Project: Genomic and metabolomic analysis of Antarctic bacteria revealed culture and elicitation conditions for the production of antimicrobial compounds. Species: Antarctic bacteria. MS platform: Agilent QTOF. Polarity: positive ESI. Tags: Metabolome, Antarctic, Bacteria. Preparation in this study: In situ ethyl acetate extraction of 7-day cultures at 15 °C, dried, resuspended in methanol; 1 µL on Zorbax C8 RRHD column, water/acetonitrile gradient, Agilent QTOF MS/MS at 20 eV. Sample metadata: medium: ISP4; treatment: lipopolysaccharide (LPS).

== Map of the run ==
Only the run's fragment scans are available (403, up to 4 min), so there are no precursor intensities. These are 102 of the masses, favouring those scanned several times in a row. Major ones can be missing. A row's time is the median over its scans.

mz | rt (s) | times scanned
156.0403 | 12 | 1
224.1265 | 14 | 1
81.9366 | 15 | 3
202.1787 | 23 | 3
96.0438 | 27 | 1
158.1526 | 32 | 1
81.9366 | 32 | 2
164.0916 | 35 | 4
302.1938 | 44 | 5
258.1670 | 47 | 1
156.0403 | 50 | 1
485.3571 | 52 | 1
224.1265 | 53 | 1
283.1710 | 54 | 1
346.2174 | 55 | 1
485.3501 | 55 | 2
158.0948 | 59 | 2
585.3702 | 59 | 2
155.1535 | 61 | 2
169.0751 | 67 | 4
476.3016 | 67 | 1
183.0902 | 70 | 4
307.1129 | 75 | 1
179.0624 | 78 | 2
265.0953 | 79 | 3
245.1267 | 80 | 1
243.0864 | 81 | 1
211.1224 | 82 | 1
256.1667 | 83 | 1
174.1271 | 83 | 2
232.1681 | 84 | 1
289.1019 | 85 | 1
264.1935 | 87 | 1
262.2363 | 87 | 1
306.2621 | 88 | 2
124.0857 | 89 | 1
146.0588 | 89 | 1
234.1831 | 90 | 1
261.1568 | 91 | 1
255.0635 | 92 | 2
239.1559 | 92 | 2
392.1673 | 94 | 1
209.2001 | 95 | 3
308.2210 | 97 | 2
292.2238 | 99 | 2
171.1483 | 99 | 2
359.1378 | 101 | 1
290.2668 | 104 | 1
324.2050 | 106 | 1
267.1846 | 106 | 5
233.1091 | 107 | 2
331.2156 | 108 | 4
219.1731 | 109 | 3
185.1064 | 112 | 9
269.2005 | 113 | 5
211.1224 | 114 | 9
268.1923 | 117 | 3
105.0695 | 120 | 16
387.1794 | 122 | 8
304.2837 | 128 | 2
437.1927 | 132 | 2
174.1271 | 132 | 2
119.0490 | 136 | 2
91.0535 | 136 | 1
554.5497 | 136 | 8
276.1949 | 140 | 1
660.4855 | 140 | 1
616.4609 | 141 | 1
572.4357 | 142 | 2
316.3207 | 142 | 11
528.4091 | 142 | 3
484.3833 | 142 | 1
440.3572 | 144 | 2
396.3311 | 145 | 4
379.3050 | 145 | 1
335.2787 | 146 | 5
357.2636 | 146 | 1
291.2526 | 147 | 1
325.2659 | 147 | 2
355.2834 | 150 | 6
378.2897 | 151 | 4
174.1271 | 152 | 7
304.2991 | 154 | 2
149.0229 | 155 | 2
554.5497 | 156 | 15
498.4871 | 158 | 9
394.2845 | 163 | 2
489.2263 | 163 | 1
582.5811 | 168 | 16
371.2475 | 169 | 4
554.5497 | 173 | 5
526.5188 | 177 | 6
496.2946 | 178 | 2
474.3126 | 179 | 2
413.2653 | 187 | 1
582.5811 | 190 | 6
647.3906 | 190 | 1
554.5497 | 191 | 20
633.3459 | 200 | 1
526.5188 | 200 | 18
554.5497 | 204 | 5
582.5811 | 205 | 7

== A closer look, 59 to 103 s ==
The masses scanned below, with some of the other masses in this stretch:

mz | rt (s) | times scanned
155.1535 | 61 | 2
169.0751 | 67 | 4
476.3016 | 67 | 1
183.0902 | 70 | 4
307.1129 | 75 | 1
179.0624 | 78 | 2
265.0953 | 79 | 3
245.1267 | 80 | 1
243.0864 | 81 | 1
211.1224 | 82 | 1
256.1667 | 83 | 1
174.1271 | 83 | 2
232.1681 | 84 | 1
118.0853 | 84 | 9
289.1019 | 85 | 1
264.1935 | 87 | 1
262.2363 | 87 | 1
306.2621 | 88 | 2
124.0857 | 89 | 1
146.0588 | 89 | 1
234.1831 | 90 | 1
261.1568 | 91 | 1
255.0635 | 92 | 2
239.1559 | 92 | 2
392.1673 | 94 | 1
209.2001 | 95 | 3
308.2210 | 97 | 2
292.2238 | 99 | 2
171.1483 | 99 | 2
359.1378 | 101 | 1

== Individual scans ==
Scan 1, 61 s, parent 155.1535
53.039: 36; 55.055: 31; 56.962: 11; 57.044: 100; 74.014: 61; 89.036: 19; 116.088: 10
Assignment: C9H19N2+; most likely C9H18N2 as [M+H]+. No structure assigned.
Peaks:
- 53.039: C4H5+
- 55.055: C4H7+
- 57.044: C2H5N2+

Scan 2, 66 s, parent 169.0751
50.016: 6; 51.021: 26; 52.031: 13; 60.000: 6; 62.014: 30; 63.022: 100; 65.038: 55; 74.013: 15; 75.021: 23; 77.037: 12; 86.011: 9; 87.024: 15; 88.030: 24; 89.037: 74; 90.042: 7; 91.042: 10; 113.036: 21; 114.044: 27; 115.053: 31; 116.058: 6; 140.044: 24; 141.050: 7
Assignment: [M+H]+ of C11H8N2; best candidate, uncertain: Norharman, c1ccc2c(c1)[nH]c1cnccc12.
Peaks:
- 63.022: C5H3+
- 65.038: C5H5+
- 77.037: C6H5+
- 89.037: C7H5+
- 115.053: C9H7+
Candidates for C11H8N2 [M+H]+, with the chance of each:
- 0.53 Norharman, c1ccc2c(c1)[nH]c1cnccc12
- 0.04 C1=Cc2c[nH]c3cccc(c23)C=N1
- 0.43 not listed

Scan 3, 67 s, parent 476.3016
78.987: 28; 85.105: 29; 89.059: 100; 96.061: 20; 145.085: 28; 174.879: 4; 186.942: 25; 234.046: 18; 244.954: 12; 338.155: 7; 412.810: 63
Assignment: Best ion formula, uncertain: C20H46NO11+. This scan alone may not settle the call. Some main peaks are unassigned, so the spectrum may be mixed.

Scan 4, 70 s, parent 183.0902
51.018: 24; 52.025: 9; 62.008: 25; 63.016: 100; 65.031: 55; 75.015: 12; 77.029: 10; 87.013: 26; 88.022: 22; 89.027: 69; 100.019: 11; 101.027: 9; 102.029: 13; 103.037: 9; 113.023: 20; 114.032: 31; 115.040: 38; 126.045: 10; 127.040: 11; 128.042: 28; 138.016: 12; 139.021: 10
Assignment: The ion is C12H11N2+. This scan alone may not settle the call. Some main peaks are unassigned, so the spectrum may be mixed.

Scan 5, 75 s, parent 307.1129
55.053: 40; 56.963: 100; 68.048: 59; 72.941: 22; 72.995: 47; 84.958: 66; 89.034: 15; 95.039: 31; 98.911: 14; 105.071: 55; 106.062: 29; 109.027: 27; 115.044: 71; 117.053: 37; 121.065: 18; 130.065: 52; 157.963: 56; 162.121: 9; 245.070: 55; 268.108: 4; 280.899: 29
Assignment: By mass alone: 117.053 C5H9O3+, 55.053 C4H7+.

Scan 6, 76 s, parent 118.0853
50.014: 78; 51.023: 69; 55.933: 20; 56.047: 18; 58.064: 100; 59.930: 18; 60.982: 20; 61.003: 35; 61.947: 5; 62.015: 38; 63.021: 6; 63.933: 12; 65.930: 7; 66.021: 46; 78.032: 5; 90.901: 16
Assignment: The ion is C5H12NO2+. This scan alone may not settle the call.
Peaks:
- 51.023: C4H3+
- 58.064: C3H8N+

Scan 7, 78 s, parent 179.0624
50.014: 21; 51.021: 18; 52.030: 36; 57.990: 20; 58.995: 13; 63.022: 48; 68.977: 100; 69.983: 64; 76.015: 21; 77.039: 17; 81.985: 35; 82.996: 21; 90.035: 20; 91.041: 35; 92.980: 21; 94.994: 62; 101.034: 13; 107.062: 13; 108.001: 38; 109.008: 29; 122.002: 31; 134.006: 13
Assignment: Best ion formula, uncertain: C9H11N2S+.
Peaks:
- 51.021: C4H3+
- 58.995: C2H3S+
- 63.022: C5H3+
- 77.039: C6H5+
- 90.035: C3H8NS+
- 94.994: C5H3S+
- 107.062: C6H7N2+
- 134.006: C7H4NS+

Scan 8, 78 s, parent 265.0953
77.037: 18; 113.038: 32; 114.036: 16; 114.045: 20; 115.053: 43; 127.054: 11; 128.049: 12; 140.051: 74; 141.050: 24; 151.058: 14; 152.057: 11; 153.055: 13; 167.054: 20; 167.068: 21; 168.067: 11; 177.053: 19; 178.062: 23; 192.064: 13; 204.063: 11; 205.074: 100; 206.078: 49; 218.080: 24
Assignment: The ion is C16H13N2O2+. This scan alone may not settle the call. Some main peaks are unassigned, so the spectrum may be mixed.

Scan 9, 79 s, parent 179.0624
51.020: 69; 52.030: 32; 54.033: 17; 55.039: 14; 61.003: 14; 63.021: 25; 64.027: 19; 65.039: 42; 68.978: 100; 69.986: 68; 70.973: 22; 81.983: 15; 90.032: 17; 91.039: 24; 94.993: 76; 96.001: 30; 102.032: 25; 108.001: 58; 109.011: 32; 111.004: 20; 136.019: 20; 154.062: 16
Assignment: [M+H]+ of C9H10N2S; best candidate, uncertain: N,N-dimethyl-1,3-benzothiazol-2-amine, CN(C)c1nc2ccccc2s1. This scan alone may not settle the call.
Peaks:
- 54.033: C3H4N+
- 65.039: C5H5+
- 68.978: C3HS+
- 94.993: C5H3S+
- 102.032: C7H4N+
- 109.011: C6H5S+
Candidates for C9H10N2S [M+H]+, with the chance of each:
- 0.57 N,N-dimethyl-1,3-benzothiazol-2-amine, CN(C)c1nc2ccccc2s1
- 0.43 not listed

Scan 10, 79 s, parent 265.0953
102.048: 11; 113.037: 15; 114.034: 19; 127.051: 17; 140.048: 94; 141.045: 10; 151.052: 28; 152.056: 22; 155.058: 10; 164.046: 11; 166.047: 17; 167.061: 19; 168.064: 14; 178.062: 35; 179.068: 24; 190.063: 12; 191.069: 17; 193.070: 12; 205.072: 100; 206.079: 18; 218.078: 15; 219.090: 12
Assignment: The ion is C16H13N2O2+. This scan alone may not settle the call. Some main peaks are unassigned, so the spectrum may be mixed.

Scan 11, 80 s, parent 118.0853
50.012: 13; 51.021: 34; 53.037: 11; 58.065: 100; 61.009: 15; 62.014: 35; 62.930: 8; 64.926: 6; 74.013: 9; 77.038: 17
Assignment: Best ion formula, uncertain: C5H12NO2+.
Peaks:
- 51.021: C4H3+
- 53.037: C4H5+
- 58.065: C3H8N+

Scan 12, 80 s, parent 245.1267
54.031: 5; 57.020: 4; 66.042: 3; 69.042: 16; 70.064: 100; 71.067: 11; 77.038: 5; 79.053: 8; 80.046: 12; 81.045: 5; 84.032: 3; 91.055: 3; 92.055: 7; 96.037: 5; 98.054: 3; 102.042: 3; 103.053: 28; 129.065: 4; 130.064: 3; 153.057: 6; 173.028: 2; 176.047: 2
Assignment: [M+H]+ of C14H16N2O2; a weak lead is cyclo(L-Phe-D-Pro), O=C1NC(Cc2ccccc2)C(=O)N2CCCC12 or something close to it.
Peaks:
- 70.064: C4H8N+
- 77.038: C6H5+
- 79.053: C6H7+
- 81.045: C4H5N2+
- 103.053: C8H7+
- 129.065: C5H9N2O2+

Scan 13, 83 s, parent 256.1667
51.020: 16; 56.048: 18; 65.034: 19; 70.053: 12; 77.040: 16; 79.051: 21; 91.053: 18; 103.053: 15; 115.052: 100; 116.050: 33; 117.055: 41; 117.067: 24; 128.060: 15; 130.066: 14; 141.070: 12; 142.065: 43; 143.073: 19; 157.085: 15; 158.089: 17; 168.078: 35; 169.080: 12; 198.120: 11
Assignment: Best ion formula, uncertain: C17H22NO+. This scan alone may not settle the call. Some main peaks are unassigned, so the spectrum may be mixed.

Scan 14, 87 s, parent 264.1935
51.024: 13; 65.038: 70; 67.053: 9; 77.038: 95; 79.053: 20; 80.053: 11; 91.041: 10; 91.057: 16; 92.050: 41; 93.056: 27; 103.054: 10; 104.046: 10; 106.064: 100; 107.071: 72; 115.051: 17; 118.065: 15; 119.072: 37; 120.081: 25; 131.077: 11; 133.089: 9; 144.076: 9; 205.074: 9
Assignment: Best ion formula, uncertain: C16H26NO2+.
Peaks:
- 51.024: C4H3+
- 65.038: C5H5+
- 67.053: C5H7+
- 77.038: C6H5+
- 79.053: C6H7+
- 92.050: C6H6N+
- 103.054: C8H7+
- 106.064: C7H8N+
- 118.065: C8H8N+
- 120.081: C8H10N+

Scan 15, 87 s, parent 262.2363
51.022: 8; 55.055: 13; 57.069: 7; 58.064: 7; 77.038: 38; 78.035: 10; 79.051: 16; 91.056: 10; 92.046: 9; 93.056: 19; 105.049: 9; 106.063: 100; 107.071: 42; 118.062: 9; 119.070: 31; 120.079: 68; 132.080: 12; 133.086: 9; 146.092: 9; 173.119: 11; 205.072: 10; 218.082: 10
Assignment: The ion is C14H32NO3+. This scan alone may not settle the call.
Peaks:
- 51.022: C4H3+
- 55.055: C4H7+
- 57.069: C4H9+
- 58.064: C3H8N+
- 77.038: C6H5+
- 93.056: C3H9O3+
- 107.071: C4H11O3+
- 119.070: C5H11O3+

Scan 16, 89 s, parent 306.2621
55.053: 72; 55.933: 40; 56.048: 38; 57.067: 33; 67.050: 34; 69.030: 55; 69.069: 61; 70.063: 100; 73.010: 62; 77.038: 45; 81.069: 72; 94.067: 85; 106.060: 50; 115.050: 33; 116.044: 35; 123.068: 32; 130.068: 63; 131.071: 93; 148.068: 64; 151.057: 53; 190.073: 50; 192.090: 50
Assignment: Best ion formula, uncertain: C16H36NO4+. This scan alone may not settle the call. Some main peaks are unassigned, so the spectrum may be mixed.

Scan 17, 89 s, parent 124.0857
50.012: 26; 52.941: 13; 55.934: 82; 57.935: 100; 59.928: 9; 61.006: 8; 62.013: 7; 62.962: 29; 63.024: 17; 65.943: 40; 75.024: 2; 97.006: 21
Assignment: Reads as inorganic or metal-containing ion. This scan alone may not settle the call.

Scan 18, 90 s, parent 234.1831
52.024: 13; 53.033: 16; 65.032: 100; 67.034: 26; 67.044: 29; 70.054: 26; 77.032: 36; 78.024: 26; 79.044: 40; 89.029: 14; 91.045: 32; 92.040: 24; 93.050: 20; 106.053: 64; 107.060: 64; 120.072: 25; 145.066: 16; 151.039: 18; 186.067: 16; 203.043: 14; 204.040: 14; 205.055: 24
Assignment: Best ion formula, uncertain: C15H24NO+. This scan alone may not settle the call. Some main peaks are unassigned, so the spectrum may be mixed.

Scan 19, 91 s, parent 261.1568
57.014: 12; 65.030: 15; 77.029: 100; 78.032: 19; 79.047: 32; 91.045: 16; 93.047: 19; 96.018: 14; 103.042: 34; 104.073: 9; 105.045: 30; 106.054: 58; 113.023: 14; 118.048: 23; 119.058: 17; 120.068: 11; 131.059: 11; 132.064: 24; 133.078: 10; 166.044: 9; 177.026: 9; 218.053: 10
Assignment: Best ion formula, uncertain: C15H21N2O2+. This scan alone may not settle the call. Some main peaks are unassigned, so the spectrum may be mixed.

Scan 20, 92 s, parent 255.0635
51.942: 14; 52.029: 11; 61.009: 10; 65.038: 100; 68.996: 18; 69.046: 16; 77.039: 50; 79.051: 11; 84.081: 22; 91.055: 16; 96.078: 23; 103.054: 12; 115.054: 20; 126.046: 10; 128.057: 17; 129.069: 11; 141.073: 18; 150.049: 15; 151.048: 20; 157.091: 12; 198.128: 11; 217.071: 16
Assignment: Ranked ion formulas (unconfirmed): C10H12ClN4O2+, score 0.27. By mass alone: 115.054 C9H7+, 84.081 C5H10N+, 77.039 C6H5+, 69.046 C3H5N2+.

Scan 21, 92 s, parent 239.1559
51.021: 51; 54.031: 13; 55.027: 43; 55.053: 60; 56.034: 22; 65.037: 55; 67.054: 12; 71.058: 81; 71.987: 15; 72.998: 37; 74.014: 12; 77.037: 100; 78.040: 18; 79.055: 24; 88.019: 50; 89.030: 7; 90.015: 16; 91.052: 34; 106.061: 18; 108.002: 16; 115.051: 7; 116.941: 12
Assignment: Best ion formula, uncertain: C16H19N2+. This scan alone may not settle the call.
Peaks:
- 51.021: C4H3+
- 55.027: C2H3N2+
- 55.053: C4H7+
- 65.037: C5H5+
- 67.054: C5H7+
- 77.037: C6H5+
- 79.055: C6H7+

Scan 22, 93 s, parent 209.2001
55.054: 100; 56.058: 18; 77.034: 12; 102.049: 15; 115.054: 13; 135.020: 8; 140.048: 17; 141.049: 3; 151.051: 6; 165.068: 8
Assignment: The ion is C13H25N2+. This scan alone may not settle the call.
Peaks:
- 55.054: C4H7+

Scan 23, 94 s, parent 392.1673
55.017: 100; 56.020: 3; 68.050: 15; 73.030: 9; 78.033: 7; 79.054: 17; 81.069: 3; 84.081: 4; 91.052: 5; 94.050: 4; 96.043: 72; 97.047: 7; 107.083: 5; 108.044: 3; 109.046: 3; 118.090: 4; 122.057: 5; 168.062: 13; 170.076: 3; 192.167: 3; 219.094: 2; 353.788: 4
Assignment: By mass alone: 68.050 C4H6N+, 55.017 C3H3O+.

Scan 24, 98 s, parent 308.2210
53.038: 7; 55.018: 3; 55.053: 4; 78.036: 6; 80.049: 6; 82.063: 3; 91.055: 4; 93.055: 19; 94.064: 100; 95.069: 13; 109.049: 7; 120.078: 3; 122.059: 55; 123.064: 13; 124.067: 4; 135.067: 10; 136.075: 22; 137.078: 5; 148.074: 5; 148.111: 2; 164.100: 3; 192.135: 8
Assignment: C18H30NO3+; most likely C18H29NO3 as [M+H]+. No structure assigned. Class: Pyridines and derivatives.
Peaks:
- 53.038: C4H5+
- 80.049: C5H6N+
- 93.055: C3H9O3+
- 94.064: C6H8N+
- 122.059: C7H8NO+
- 136.075: C8H10NO+
- 148.074: C9H10NO+
Candidates for C18H29NO3 [M+H]+, with the chance of each:
- 0.19 1-hydroxy-12-(5-hydroxy-6-methylpyridin-2-yl)dodecan-6-one, Cc1nc(CCCCCCC(=O)CCCCCO)ccc1O
- 0.81 not listed

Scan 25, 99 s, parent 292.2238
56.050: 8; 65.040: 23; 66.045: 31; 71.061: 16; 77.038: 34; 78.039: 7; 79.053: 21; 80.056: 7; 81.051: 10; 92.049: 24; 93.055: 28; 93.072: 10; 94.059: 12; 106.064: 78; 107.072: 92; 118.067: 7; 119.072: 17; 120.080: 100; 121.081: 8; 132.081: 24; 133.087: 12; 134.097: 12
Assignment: Ranked ion formulas (unconfirmed): C18H30NO2+, score 0.26. By mass alone: 92.049 C6H6N+, 71.061 C3H7N2+, 56.050 C3H6N+.

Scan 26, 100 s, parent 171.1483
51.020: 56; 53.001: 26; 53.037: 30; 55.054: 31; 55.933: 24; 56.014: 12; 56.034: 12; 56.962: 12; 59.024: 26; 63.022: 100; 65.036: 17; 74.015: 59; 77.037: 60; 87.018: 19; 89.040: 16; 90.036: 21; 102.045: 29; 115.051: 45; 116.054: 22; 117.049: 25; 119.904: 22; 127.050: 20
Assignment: The ion is C9H19N2O+. This scan alone may not settle the call.

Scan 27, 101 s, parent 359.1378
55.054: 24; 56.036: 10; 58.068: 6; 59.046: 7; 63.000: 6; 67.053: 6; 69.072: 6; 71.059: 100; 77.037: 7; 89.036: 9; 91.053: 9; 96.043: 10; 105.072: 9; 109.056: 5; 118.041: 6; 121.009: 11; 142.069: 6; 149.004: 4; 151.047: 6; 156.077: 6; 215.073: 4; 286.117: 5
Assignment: By mass alone: 71.059 C3H7N2+, 55.054 C4H7+.

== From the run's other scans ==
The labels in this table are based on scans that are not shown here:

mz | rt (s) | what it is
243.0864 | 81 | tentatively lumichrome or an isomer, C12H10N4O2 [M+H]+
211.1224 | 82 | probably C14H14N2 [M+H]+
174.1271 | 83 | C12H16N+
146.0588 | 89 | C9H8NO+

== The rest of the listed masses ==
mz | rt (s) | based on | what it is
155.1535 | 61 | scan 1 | probably C9H18N2 [M+H]+
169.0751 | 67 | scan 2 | tentatively Norharman, C11H8N2 [M+H]+
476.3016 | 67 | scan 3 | tentatively C20H46NO11+ (the spectrum may be mixed)
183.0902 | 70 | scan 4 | probably C12H11N2+ (the spectrum may be mixed)
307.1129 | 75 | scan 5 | no label
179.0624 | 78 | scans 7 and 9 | tentatively N,N-dimethyl-1,3-benzothiazol-2-amine, C9H10N2S [M+H]+, usually a lab contaminant
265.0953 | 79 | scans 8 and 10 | probably C16H13N2O2+ (the spectrum may be mixed)
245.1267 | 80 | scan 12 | tentatively cyclo(L-Phe-D-Pro) or an isomer, C14H16N2O2 [M+H]+
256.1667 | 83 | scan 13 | tentatively C17H22NO+ (the spectrum may be mixed)
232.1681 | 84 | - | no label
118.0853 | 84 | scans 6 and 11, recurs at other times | probably C5H12NO2+ (perhaps background, or a peak's tail)
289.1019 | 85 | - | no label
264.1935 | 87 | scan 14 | tentatively C16H26NO2+
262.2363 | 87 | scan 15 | probably C14H32NO3+
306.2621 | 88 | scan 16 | tentatively C16H36NO4+ (the spectrum may be mixed)
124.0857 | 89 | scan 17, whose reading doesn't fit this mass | no label
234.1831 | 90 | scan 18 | tentatively C15H24NO+ (the spectrum may be mixed)
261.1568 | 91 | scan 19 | tentatively C15H21N2O2+ (the spectrum may be mixed)
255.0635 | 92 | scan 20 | no label
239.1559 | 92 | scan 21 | tentatively C16H19N2+
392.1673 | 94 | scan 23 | no label
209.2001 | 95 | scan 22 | probably C13H25N2+
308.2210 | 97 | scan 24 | probably C18H29NO3 [M+H]+
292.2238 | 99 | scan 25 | no label
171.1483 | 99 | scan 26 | probably C9H19N2O+
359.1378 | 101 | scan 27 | no label